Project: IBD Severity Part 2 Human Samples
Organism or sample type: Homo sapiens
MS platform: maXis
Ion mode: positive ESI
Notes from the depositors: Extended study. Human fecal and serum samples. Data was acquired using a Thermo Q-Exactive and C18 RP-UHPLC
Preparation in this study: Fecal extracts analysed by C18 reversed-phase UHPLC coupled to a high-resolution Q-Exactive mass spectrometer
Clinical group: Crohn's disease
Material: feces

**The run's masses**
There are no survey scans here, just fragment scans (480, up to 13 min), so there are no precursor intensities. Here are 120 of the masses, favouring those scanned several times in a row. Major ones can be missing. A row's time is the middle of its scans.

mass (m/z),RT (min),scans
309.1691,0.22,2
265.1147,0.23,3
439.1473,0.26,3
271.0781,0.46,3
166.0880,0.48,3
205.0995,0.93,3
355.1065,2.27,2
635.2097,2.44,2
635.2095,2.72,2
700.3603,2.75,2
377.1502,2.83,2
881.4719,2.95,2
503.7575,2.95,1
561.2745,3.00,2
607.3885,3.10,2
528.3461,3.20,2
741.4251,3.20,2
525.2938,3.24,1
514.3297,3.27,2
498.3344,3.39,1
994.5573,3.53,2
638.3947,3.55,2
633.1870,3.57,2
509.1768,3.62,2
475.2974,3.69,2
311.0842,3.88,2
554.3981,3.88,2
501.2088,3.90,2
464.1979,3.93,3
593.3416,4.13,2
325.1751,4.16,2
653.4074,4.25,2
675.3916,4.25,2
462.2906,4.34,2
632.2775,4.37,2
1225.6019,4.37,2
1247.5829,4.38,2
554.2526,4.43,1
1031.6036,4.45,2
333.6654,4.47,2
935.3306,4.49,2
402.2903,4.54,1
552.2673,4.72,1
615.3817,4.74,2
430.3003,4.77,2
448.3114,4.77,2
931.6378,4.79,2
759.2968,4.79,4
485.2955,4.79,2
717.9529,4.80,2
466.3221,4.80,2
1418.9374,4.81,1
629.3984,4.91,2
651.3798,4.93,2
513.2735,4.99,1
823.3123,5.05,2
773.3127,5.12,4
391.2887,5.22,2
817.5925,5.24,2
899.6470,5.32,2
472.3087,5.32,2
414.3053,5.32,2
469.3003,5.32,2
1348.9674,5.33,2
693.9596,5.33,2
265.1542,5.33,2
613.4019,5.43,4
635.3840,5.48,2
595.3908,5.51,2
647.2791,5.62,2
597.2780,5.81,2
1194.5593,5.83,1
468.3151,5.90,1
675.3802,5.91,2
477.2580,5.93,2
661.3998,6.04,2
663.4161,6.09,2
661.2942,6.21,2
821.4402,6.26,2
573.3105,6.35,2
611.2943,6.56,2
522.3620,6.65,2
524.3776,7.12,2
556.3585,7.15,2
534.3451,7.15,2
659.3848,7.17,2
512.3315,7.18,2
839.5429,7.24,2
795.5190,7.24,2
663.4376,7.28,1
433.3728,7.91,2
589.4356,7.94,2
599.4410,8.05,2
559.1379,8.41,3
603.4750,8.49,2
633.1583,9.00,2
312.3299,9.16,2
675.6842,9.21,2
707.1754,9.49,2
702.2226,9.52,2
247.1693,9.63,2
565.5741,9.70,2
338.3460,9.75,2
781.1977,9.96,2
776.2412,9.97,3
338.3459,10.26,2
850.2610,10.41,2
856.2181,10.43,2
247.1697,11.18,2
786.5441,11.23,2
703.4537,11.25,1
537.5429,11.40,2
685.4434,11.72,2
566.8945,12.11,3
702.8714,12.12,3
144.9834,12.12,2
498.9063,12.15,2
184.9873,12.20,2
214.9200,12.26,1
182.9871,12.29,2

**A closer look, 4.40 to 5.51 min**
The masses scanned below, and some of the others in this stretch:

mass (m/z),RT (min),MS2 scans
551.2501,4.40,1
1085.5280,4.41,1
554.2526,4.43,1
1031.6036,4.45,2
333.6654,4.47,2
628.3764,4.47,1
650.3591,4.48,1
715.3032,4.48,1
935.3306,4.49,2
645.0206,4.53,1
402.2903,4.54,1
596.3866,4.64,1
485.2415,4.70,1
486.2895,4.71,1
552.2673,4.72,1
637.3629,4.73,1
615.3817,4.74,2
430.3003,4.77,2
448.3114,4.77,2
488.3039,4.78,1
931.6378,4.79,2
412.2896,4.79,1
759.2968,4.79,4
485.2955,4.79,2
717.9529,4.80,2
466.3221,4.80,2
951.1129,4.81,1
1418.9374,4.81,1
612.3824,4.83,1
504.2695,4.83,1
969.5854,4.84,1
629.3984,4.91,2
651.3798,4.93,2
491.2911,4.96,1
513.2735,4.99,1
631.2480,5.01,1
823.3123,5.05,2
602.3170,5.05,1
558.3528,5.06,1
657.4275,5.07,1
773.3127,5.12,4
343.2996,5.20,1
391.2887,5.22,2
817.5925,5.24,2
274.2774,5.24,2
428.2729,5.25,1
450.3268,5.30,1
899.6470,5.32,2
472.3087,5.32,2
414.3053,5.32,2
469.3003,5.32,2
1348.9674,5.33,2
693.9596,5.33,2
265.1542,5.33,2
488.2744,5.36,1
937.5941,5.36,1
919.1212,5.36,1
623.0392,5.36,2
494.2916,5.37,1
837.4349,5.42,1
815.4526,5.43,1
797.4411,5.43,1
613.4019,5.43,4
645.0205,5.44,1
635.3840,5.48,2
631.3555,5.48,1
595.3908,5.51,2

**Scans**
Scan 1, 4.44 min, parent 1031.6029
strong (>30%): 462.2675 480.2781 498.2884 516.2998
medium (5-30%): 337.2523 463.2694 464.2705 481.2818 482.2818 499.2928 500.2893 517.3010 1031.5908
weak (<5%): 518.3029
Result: Ion formula probably C52H91N2O14S2+. A better scan would help confirm this.

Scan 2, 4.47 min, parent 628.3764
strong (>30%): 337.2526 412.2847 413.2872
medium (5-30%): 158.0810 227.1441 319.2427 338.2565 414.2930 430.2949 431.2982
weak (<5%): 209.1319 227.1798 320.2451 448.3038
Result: Ion C32H54NO11+, likely [M+H]+ of C32H53NO11; structure open. A better scan would help confirm this.
Annotated peaks:
- 158.0810 = C7H12NO3+
- 209.1319 = C16H17+
- 227.1441 = C16H19O+
- 227.1798 = C17H23+
- 337.2526 = C24H33O+
- 412.2847 = C19H42NO8+
- 430.2949 = C26H40NO4+
Possible structures for C32H53NO11 [M+H]+ (probability):
- CC(CCC(=O)NCC(=O)O)C1CCC2C3C(O)CC4CC(OC5OC(CO)C(O)C(O)C5O)CCC4(C)C3CC(O)C12C (in silico), p=0.13
- other, p=0.87

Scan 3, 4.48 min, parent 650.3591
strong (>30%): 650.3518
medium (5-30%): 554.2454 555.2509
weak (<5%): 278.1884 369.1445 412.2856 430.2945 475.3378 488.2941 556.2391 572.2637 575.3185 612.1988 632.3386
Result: Elutes with scan 2, and together they fit one molecule, C32H53NO11, as [M+H]+ there and [M+Na]+ here. So this ion is probably C32H53NNaO11+.
Annotated peaks:
- 488.2941 = C26H43NNaO6+
- 632.3386 = C32H51NNaO10+
- 650.3518 = precursor

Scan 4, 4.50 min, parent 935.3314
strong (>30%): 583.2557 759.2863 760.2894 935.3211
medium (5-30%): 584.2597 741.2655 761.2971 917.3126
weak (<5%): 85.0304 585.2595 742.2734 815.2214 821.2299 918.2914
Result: Ion formula probably C45H51N4O18+.
Annotated peaks:
- 917.3126 = C45H49N4O17+
- 935.3211 = precursor

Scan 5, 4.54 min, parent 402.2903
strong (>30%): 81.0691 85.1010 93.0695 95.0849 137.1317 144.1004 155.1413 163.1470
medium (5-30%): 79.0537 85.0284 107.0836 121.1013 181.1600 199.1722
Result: Ion C21H40NO6+, likely [M+H]+ of C21H39NO6; structure open.
Annotated peaks:
- 79.0537 = C6H7+
- 81.0691 = C6H9+
- 85.0284 = C4H5O2+
- 85.1010 = C6H13+
- 93.0695 = C7H9+
- 95.0849 = C7H11+
- 107.0836 = C8H11+
- 121.1013 = C9H13+
- 137.1317 = C10H17+
- 144.1004 = C7H14NO2+
- 155.1413 = C10H19O+
- 163.1470 = C12H19+

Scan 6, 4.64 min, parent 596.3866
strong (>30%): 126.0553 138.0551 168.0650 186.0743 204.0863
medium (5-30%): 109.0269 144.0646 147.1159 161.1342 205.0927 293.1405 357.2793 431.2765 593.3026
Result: Tentatively CC(=O)NC1C(OC2CC3C4CCC(C(C)CCC(=O)O)C4(C)CCC3C3(C)CCC(O)CC23)OC(CO)C(O)C1O or a related isomer (C32H53NO9, [M+H]+). Class: Steroids and steroid derivatives.
Annotated peaks:
- 109.0269 = C6H5O2+
- 126.0553 = C6H8NO2+
- 138.0551 = C7H8NO2+
- 144.0646 = C6H10NO3+
- 147.1159 = C11H15+
- 168.0650 = C8H10NO3+
- 186.0743 = C8H12NO4+
- 204.0863 = C8H14NO5+
- 357.2793 = C24H37O2+
- 431.2765 = C26H39O5+
Possible structures for C32H53NO9 [M+H]+ (probability):
- CC(=O)NC1C(OC2CC3C4CCC(C(C)CCC(=O)O)C4(C)CCC3C3(C)CCC(O)CC23)OC(CO)C(O)C1O, p=0.11
- CC(=O)NC1C(OC2CCC3(C)C(C2)CC(O)C2C3CCC3(C)C(C(C)CCC(=O)O)CCC23)OC(CO)C(O)C1O, p=0.08
- CC(=O)NC1C(OC2CC3CC(O)CCC3(C)C3CCC4(C)C(C(C)CCC(=O)O)CCC4C23)OC(CO)C(O)C1O, p=0.05
- CC(=O)NC1C(OC2CCC3(C)C(CCC4C3CC(O)C3(C)C(C(C)CCC(=O)O)CCC43)C2)OC(CO)C(O)C1O, p=0.05
- CC(=O)NC1C(OC2CCC3(C)C(C2)C(O)CC2C4CCC(C(C)CCC(=O)O)C4(C)CCC23)OC(CO)C(O)C1O, p=0.04
- other, p=0.67

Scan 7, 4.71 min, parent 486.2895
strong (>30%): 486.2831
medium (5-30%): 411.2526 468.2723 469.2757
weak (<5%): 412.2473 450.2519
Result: Ion C26H41NNaO6+, likely [M+Na]+ of C26H41NO6; structure open. A better scan would help confirm this.
Annotated peaks:
- 468.2723 = C26H39NNaO5+
- 486.2831 = precursor

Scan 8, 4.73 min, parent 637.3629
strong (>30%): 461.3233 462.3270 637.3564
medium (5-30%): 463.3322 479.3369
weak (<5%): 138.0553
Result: Ion C32H54NaO11+, likely [M+Na]+ of C32H54O11; structure open. Class: Steroids and steroid derivatives. Another ion of the same compound would help confirm this.

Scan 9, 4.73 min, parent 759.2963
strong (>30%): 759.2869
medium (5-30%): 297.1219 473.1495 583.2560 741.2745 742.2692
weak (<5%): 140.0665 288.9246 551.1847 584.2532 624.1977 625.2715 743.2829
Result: Ion C39H43N4O12+, likely [M+H]+ of C39H42N4O12; structure open. A better scan would help confirm this.
Annotated peaks:
- 297.1219 = C17H17N2O3+
- 741.2745 = C39H41N4O11+
- 759.2869 = precursor

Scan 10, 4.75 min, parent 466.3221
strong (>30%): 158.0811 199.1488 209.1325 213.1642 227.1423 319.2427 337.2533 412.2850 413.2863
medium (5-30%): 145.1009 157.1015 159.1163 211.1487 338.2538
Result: [M+H]+ of C26H43NO6, probably glycocholic acid, CC(CCC(=O)NCC(=O)O)C1CCC2C3C(O)CC4CC(O)CCC4(C)C3CC(O)C12C. Class: Steroids and steroid derivatives.
Annotated peaks:
- 145.1009 = C11H13+
- 157.1015 = C12H13+
- 158.0811 = C7H12NO3+
- 159.1163 = C12H15+
- 199.1488 = C15H19+
- 209.1325 = C16H17+
- 211.1487 = C16H19+
- 213.1642 = C16H21+
- 227.1423 = C16H19O+
- 412.2850 = C26H38NO3+
Possible structures for C26H43NO6 [M+H]+ (probability):
- glycocholic acid, CC(CCC(=O)NCC(=O)O)C1CCC2C3C(O)CC4CC(O)CCC4(C)C3CC(O)C12C, p=0.89
- other, p=0.11

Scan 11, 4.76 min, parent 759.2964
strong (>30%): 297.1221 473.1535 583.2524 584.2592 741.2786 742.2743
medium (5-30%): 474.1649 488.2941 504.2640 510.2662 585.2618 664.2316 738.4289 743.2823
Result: Ion C39H43N4O12+, likely [M+H]+ of C39H42N4O12; structure open. A better scan would help confirm this.
Annotated peaks:
- 297.1221 = C17H17N2O3+
- 488.2941 = C35H38NO+
- 583.2524 = C33H35N4O6+
- 741.2786 = C39H41N4O11+

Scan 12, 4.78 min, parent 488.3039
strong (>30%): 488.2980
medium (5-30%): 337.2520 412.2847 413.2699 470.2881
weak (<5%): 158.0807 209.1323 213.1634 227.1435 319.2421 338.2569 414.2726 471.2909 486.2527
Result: Appears at about the same time as scan 10, and together they fit one molecule, C26H43NO6, as [M+H]+ there and [M+Na]+ here. [M+Na]+ of C26H43NO6; best candidate, uncertain: glycocholic acid, CC(CCC(=O)NCC(=O)O)C1CCC2C3C(O)CC4CC(O)CCC4(C)C3CC(O)C12C. Class: Steroids and steroid derivatives.
Annotated peaks:
- 158.0807 = C7H12NO3+
- 209.1323 = C16H17+
- 213.1634 = C16H21+
- 227.1435 = C16H19O+
- 319.2421 = C24H31+
- 413.2699 = C26H37O4+
- 470.2881 = C26H41NNaO5+
- 488.2980 = precursor
Possible structures for C26H43NO6 [M+Na]+ (probability):
- glycocholic acid, CC(CCC(=O)NCC(=O)O)C1CCC2C3C(O)CC4CC(O)CCC4(C)C3CC(O)C12C, p=0.63
- CC(CCC(=O)NCC(=O)O)C1CCC2C3(O)CCC4CC(O)CCC4(C)C3CC(O)C12C, p=0.04
- other, p=0.33

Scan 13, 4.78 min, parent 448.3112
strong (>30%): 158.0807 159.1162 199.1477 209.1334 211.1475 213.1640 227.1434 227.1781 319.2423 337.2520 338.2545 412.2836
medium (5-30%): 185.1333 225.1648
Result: Elutes with scan 10, and together they fit one molecule, C26H43NO6, as [M+H]+ there and [M+H-H2O]+ here. [M+H-H2O]+ of C26H43NO6; best candidate, uncertain: glycocholic acid, CC(CCC(=O)NCC(=O)O)C1CCC2C3C(O)CC4CC(O)CCC4(C)C3CC(O)C12C. Class: Steroids and steroid derivatives.
Annotated peaks:
- 158.0807 = C7H12NO3+
- 159.1162 = C12H15+
- 185.1333 = C14H17+
- 199.1477 = C15H19+
- 209.1334 = C16H17+
- 211.1475 = C16H19+
- 213.1640 = C16H21+
- 225.1648 = C17H21+
- 227.1434 = C16H19O+
- 227.1781 = C17H23+
- 319.2423 = C24H31+
- 337.2520 = C24H33O+
- 412.2836 = C26H38NO3+
Possible structures for C26H43NO6 [M+H-H2O]+ (probability):
- glycocholic acid, CC(CCC(=O)NCC(=O)O)C1CCC2C3C(O)CC4CC(O)CCC4(C)C3CC(O)C12C, p=0.70
- CC(CCC(=O)NCC(=O)O)C1CCC2C3(O)CCC4CC(O)CCC4(C)C3CC(O)C12C, p=0.03
- other, p=0.27

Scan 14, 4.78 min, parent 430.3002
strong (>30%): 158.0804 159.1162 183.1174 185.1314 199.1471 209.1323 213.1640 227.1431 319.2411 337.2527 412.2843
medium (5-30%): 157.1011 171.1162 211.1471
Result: Elutes with scan 10, and together they fit one molecule, C26H43NO6, as [M+H]+ there and [M+H-2H2O]+ here. Tentatively glycocholic acid, CC(CCC(=O)NCC(=O)O)C1CCC2C3C(O)CC4CC(O)CCC4(C)C3CC(O)C12C or a related isomer (C26H43NO6, [M+H-2H2O]+). Another ion of the same compound would help confirm this.
Annotated peaks:
- 157.1011 = C12H13+
- 158.0804 = C7H12NO3+
- 159.1162 = C12H15+
- 171.1162 = C13H15+
- 183.1174 = C14H15+
- 185.1314 = C14H17+
- 199.1471 = C15H19+
- 209.1323 = C16H17+
- 211.1471 = C16H19+
- 213.1640 = C16H21+
- 227.1431 = C16H19O+
- 319.2411 = C24H31+
- 337.2527 = C24H33O+
- 412.2843 = C26H38NO3+

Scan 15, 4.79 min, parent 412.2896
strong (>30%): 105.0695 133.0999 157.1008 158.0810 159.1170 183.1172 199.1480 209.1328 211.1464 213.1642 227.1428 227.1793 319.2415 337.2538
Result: Composition C26H38NO3+; not identified further. Class: Steroids and steroid derivatives. Possibly formed in the source.
Annotated peaks:
- 105.0695 = C8H9+
- 133.0999 = C10H13+
- 157.1008 = C12H13+
- 158.0810 = C7H12NO3+
- 159.1170 = C12H15+
- 183.1172 = C14H15+
- 199.1480 = C15H19+
- 209.1328 = C16H17+
- 211.1464 = C16H19+
- 213.1642 = C16H21+
- 227.1428 = C16H19O+
- 227.1793 = C17H23+
- 319.2415 = C24H31+
- 337.2538 = C24H33O+

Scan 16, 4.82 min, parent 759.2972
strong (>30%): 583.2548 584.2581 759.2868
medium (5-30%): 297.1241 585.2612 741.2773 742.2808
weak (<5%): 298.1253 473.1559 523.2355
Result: Ion C39H43N4O12+, likely [M+H]+ of C39H42N4O12; structure open. A better scan would help confirm this.
Annotated peaks:
- 741.2773 = C39H41N4O11+
- 759.2868 = precursor

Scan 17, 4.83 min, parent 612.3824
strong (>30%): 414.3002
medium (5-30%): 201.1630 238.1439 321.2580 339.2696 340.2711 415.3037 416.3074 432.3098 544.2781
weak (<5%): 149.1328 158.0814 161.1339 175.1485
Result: Ion C32H54NO10+, likely [M+H]+ of C32H53NO10; structure open. Class: Steroids and steroid derivatives.
Annotated peaks:
- 158.0814 = C7H12NO3+
- 175.1485 = C13H19+
- 201.1630 = C15H21+
- 238.1439 = C13H20NO3+
- 339.2696 = C24H35O+
- 414.3002 = C26H40NO3+
- 432.3098 = C26H42NO4+
Possible structures for C32H53NO10 [M+H]+ (probability):
- CC(CCC(=O)NCC(=O)O)C1CCC2C3C(O)CC4CC(OC5OC(CO)C(O)C(O)C5O)CCC4(C)C3CCC12C (in silico), p=0.11
- CC(CCC(=O)NCC(=O)O)C1CCC2C3CCC4CC(OC5OC(CO)C(O)C(O)C5O)CCC4(C)C3CC(O)C12C, p=0.06
- other, p=0.83

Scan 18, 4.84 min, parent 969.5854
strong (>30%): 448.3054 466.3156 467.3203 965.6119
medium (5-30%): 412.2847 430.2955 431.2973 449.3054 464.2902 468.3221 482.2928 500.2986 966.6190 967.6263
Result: Appears at about the same time as scan 10, and the two masses fit one molecule, C26H43NO6, as [M+H]+ there and [2M+K]+ here. The ion is then C52H86KN2O12+.
Annotated peaks:
- 448.3054 = C26H42NO5+
- 466.3156 = C26H44NO6+

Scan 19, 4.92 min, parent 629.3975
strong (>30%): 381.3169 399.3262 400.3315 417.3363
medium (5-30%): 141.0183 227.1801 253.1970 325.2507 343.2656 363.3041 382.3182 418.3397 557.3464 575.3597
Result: Ion formula probably C33H57O11+. This spectrum alone may not be enough to confirm it.
Annotated peaks:
- 141.0183 = C6H5O4+
- 227.1801 = C17H23+
- 325.2507 = C23H33O+
- 399.3262 = C27H43O2+
- 417.3363 = C27H45O3+
- 557.3464 = C33H49O7+
- 575.3597 = C33H51O8+

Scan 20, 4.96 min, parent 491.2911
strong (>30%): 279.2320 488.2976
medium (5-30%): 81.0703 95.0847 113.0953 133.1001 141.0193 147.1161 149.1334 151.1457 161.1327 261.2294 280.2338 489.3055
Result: Ion C24H43O10+, likely [M+H]+ of C24H42O10; structure open. A better scan would help confirm this.
Annotated peaks:
- 81.0703 = C6H9+
- 95.0847 = C7H11+
- 113.0953 = C7H13O+
- 133.1001 = C10H13+
- 141.0193 = C6H5O4+
- 147.1161 = C11H15+
- 149.1334 = C11H17+
- 151.1457 = C11H19+
- 161.1327 = C12H17+
- 279.2320 = C18H31O2+
Possible structures for C24H42O10 [M+H]+ (probability):
- 12-Hydroxy-13-O-glucuronoside-octadec-9Z-enoate, CCCCCC(O)C(CC=CCCCCCCCC(=O)O)OC1OC(C(=O)O)C(O)C(O)C1O, p=0.07
- 12-O-Glucuronoside-13-hydroxyoctadec-9Z-enoate, CCCCCC(OC1OC(C(=O)O)C(O)C(O)C1O)C(O)CC=CCCCCCCCC(=O)O, p=0.07
- 9-Hydroxy-10-O-glucuronoside-12Z-octadecenoate, CCCCCC=CCC(OC1OC(C(=O)O)C(O)C(O)C1O)C(O)CCCCCCCC(=O)O, p=0.06
- 10-Hydroxy-octadec-12Z-enoate-9-glucuronide, CCCCCC=CCC(O)C(CCCCCCCC(=O)O)OC1OC(C(=O)O)C(O)C(O)C1O, p=0.03
- other, p=0.77

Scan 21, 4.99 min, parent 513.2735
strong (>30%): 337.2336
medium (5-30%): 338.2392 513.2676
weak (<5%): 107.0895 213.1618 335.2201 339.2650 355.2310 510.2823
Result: Appears at about the same time as scan 20, and together they fit one molecule, C24H42O10, as [M+H]+ there and [M+Na]+ here. That would make the ion C24H42NaO10+.
Annotated peaks:
- 337.2336 = C18H34NaO4+
- 513.2676 = precursor

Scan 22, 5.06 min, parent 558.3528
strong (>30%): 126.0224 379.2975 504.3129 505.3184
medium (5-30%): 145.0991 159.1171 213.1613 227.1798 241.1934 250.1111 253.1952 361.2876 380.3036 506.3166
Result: Tentatively CC(CCCC(C)C1CCC2C3C(O)CC4CC(O)CCC4(C)C3CC(O)C12C)C(=O)NCCS(=O)(=O)O or a related isomer (C29H51NO7S, [M+H]+). Class: Steroids and steroid derivatives. A better scan would help confirm this.
Annotated peaks:
- 126.0224 = C2H8NO3S+
- 145.0991 = C11H13+
- 159.1171 = C12H15+
- 213.1613 = C16H21+
- 241.1934 = C18H25+
- 250.1111 = C10H20NO4S+
- 504.3129 = C29H46NO4S+
Possible structures for C29H51NO7S [M+H]+ (probability):
- CC(CCCC(C)C1CCC2C3C(O)CC4CC(O)CCC4(C)C3CC(O)C12C)C(=O)NCCS(=O)(=O)O, p=0.22
- CC(CCCC(C)C1C(O)CC2C3C(O)CC4CC(O)CCC4(C)C3CCC21C)C(=O)NCCS(=O)(=O)O (in silico), p=0.05
- CC(CCCC(C)C1CCC2C3C(O)CC4CC(O)CC(O)C4(C)C3CCC12C)C(=O)NCCS(=O)(=O)O, p=0.04
- other, p=0.69

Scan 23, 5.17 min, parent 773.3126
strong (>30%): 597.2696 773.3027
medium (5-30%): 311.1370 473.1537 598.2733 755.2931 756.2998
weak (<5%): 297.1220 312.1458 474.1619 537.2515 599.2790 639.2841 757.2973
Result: Ion formula probably C40H45N4O12+. Class: Tetrapyrroles and derivatives.
Annotated peaks:
- 297.1220 = C17H17N2O3+
- 755.2931 = C40H43N4O11+
- 773.3027 = precursor

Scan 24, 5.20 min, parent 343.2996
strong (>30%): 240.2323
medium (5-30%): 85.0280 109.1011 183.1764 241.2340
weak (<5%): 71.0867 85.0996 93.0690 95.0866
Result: Ion formula probably C19H39N2O3+. A better scan would help confirm this.
Annotated peaks:
- 85.0280 = C4H5O2+
- 95.0866 = C7H11+
- 109.1011 = C8H13+
- 240.2323 = C15H30NO+

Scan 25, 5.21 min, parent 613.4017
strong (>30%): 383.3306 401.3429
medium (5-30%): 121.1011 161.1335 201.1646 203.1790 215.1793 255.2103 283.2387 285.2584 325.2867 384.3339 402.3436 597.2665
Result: Ion C33H57O10+, likely [M+H]+ of C33H56O10; structure open. Class: Steroids and steroid derivatives.
Annotated peaks:
- 121.1011 = C9H13+
- 161.1335 = C12H17+
- 201.1646 = C15H21+
- 203.1790 = C15H23+
- 215.1793 = C16H23+
- 255.2103 = C19H27+
- 283.2387 = C21H31+
- 285.2584 = C21H33+
- 325.2867 = C24H37+
- 383.3306 = C27H43O+
- 401.3429 = C27H45O2+

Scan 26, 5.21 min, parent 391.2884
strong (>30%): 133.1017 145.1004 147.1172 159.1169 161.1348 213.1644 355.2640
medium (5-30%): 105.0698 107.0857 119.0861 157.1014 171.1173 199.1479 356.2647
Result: Ion formula probably C24H39O4+. Class: Steroids and steroid derivatives. A better scan would help confirm this.
Annotated peaks:
- 105.0698 = C8H9+
- 107.0857 = C8H11+
- 119.0861 = C9H11+
- 133.1017 = C10H13+
- 145.1004 = C11H13+
- 147.1172 = C11H15+
- 157.1014 = C12H13+
- 159.1169 = C12H15+
- 171.1173 = C13H15+
- 199.1479 = C15H19+
- 213.1644 = C16H21+
- 355.2640 = C24H35O2+
Possible structures (probability):
- CC(CCC(=O)O)C1CCC2C3CC(=O)C4CC(O)CCC4(C)C3CCC12C as [M+H]+, p=0.13
- 3beta,7beta-Dihydroxychol-5-en-24-oic Acid, CC(CCC(=O)O)C1CCC2C3C(O)C=C4CC(O)CCC4(C)C3CCC12C as [M+H]+, p=0.05
- Muricholic acid, CC(CCC(=O)O)C1CCC2C3C(O)C(O)C4CC(O)CCC4(C)C3CCC12C as [M+H-H2O]+, p=0.03
- 12alpha-hydroxy-3-oxo-5beta-cholan-24-oate, CC(CCC(=O)O)C1CCC2C3CCC4CC(=O)CCC4(C)C3CC(O)C12C as [M+H]+, p=0.03
- other, p=0.76

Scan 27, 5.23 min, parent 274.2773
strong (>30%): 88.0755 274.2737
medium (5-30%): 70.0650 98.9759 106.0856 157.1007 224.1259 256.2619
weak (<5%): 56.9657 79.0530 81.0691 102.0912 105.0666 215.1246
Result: Ion formula probably C16H36NO2+.
Annotated peaks:
- 70.0650 = C4H8N+
- 79.0530 = C6H7+
- 81.0691 = C6H9+
- 88.0755 = C4H10NO+
- 102.0912 = C5H12NO+
- 106.0856 = C4H12NO2+
- 256.2619 = C16H34NO+
- 274.2737 = precursor

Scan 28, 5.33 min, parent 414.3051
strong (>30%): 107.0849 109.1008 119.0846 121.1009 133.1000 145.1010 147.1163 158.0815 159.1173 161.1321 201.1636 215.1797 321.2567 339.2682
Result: Composition C26H40NO3+; not identified further. Class: Steroids and steroid derivatives. Possibly formed in the source.
Annotated peaks:
- 107.0849 = C8H11+
- 109.1008 = C8H13+
- 119.0846 = C9H11+
- 121.1009 = C9H13+
- 133.1000 = C10H13+
- 145.1010 = C11H13+
- 147.1163 = C11H15+
- 158.0815 = C7H12NO3+
- 159.1173 = C12H15+
- 161.1321 = C12H17+
- 201.1636 = C15H21+
- 215.1797 = C16H23+
- 321.2567 = C24H33+
- 339.2682 = C24H35O+

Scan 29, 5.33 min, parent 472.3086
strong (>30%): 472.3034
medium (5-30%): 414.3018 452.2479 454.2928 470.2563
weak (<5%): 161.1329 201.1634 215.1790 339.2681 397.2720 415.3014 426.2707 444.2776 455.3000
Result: Ion formula probably C26H43NNaO5+. Class: Steroids and steroid derivatives. A better scan would help confirm this.
Annotated peaks:
- 161.1329 = C12H17+
- 201.1634 = C15H21+
- 215.1790 = C16H23+
- 339.2681 = C24H35O+
- 414.3018 = C26H40NO3+
- 454.2928 = C26H41NNaO4+
- 472.3034 = precursor

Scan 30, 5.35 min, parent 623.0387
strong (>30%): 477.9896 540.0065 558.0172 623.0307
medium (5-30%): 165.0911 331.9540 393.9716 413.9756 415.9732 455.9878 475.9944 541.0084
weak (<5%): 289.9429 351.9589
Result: Likely inorganic or metal-containing ion. A better scan would help confirm this.

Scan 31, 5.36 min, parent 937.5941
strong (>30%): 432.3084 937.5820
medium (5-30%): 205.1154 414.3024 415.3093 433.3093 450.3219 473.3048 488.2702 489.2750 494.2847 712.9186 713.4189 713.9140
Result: Composition C52H86KN2O10+; not identified further. Another ion of the same compound would help confirm this.
Annotated peaks:
- 205.1154 = C8H17N2O4+
- 432.3084 = C26H42NO4+
- 450.3219 = C26H44NO5+
- 713.4189 = C41H61O10+
- 937.5820 = precursor

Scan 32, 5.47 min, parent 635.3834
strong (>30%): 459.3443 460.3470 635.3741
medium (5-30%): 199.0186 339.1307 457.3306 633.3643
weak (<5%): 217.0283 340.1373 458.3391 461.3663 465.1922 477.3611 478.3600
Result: This mass peaks at the same time as that of scan 25, and together they fit one molecule, C33H56O10, as [M+H]+ there and [M+Na]+ here. The ion is then C33H56NaO10+.
Possible structures for C33H56O10 [M+Na]+ (probability):
- cholestane-3,7,12,25-tetrol-3-glucuronide, CC(CCCC(C)(C)O)C1CCC2C3C(O)CC4CC(OC5OC(C(=O)O)C(O)C(O)C5O)CCC4(C)C3CC(O)C12C, p=0.17
- CC(C)CC(CC(C)C1CCC2C3C(O)CC4CC(O)CCC4(C)C3CC(O)C12C)OC1OC(C(=O)O)C(O)C(O)C1O, p=0.03
- other, p=0.80

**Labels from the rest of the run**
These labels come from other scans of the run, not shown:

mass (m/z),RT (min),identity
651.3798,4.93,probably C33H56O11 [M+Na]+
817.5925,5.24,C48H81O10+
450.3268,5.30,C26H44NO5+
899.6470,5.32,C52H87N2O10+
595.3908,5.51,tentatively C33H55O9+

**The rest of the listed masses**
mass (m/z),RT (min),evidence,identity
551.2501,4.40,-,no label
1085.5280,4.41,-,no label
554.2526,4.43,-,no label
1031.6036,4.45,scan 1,tentatively C52H91N2O14S2+
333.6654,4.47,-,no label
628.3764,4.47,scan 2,probably C32H53NO11 [M+H]+
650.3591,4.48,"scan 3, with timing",probably [M+Na]+ of the molecule that gives 628.3764 (C32H53NO11)
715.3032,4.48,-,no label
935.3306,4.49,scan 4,tentatively C45H51N4O18+
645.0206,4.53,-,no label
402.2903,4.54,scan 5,probably C21H39NO6 [M+H]+
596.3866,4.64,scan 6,"tentatively CC(=O)NC1C(OC2CC3C4CCC(C(C)CCC(=O)O)C4(C)CCC3C3(C)CCC(O)CC23)OC(CO)C(O)C1O or an isomer, C32H53NO9 [M+H]+"
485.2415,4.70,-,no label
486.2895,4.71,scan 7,probably C26H41NO6 [M+Na]+
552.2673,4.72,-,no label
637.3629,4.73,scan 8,probably C32H54O11 [M+Na]+
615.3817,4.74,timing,probably [M+H]+ of the molecule that gives 637.3629 (C32H54O11)
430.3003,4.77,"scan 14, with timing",probably [M+H-2H2O]+ of the molecule that gives 466.3221 (likely glycocholic acid)
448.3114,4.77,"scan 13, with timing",probably [M+H-H2O]+ of the molecule that gives 466.3221 (likely glycocholic acid)
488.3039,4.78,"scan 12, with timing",probably [M+Na]+ of the molecule that gives 466.3221 (likely glycocholic acid)
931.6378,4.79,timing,probably [2M+H]+ of the molecule that gives 466.3221 (likely glycocholic acid)
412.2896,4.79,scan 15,C26H38NO3+
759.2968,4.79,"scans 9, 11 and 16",probably C39H42N4O12 [M+H]+
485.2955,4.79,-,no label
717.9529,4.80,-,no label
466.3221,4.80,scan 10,"likely glycocholic acid, C26H43NO6 [M+H]+"
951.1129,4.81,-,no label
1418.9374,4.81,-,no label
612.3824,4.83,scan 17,probably C32H53NO10 [M+H]+
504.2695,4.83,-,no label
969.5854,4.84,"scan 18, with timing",probably [2M+K]+ of the molecule that gives 466.3221 (likely glycocholic acid)
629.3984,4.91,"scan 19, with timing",probably [M+H]+ of the molecule that gives 651.3798 (C33H56O11)
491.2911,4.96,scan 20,probably C24H42O10 [M+H]+
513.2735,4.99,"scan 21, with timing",probably [M+Na]+ of the molecule that gives 491.2911 (C24H42O10)
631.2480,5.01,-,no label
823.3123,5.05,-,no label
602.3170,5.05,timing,probably [M+2Na-H]+ of the molecule that gives 558.3528 (C29H51NO7S)
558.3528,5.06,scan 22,"tentatively CC(CCCC(C)C1CCC2C3C(O)CC4CC(O)CCC4(C)C3CC(O)C12C)C(=O)NCCS(=O)(=O)O or an isomer, C29H51NO7S [M+H]+"
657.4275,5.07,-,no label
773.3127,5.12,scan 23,tentatively C40H45N4O12+
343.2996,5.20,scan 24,tentatively C19H39N2O3+
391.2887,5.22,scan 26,tentatively C24H39O4+
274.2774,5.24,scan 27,tentatively C16H36NO2+
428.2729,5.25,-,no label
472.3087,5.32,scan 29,tentatively C26H43NNaO5+
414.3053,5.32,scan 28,C26H40NO3+
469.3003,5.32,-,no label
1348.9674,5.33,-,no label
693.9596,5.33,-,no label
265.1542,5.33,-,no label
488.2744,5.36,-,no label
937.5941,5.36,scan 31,probably C52H86KN2O10+
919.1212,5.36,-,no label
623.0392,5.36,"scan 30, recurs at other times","probably an inorganic or metal-containing ion (perhaps background, or a peak's tail)"
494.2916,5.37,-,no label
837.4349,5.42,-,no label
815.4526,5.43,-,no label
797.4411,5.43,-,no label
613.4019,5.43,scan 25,probably C33H56O10 [M+H]+
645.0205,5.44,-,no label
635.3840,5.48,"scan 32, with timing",probably [M+Na]+ of the molecule that gives 613.4019 (C33H56O10)
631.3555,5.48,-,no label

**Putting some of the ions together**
- At 4.47 min, 2 masses probably come from one molecule, C32H53NO11: 628.3764 [M+H]+ and 650.3591 [M+Na]+.
- At 4.73 min, 2 masses probably come from one molecule, C32H54O11: 637.3629 [M+Na]+ and 615.3817 [M+H]+.
- At 4.80 min, 6 masses probably come from one molecule, likely glycocholic acid (C26H43NO6): 466.3221 [M+H]+, 488.3039 [M+Na]+, 448.3114 [M+H-H2O]+, 430.3003 [M+H-2H2O]+, 931.6378 [2M+H]+ and 969.5854 [2M+K]+.
- At 4.93 min, 2 masses probably come from one molecule, C33H56O11: 651.3798 [M+Na]+ and 629.3984 [M+H]+.
- At 4.96 min, 2 masses probably come from one molecule, C24H42O10: 491.2911 [M+H]+ and 513.2735 [M+Na]+.
- At 5.06 min, 2 masses probably come from one molecule, tentatively CC(CCCC(C)C1CCC2C3C(O)CC4CC(O)CCC4(C)C3CC(O)C12C)C(=O)NCCS(=O)(=O)O or an isomer (C29H51NO7S): 558.3528 [M+H]+ and 602.3170 [M+2Na-H]+.
- At 5.43 min, 2 masses probably come from one molecule, C33H56O10: 613.4019 [M+H]+ and 635.3840 [M+Na]+.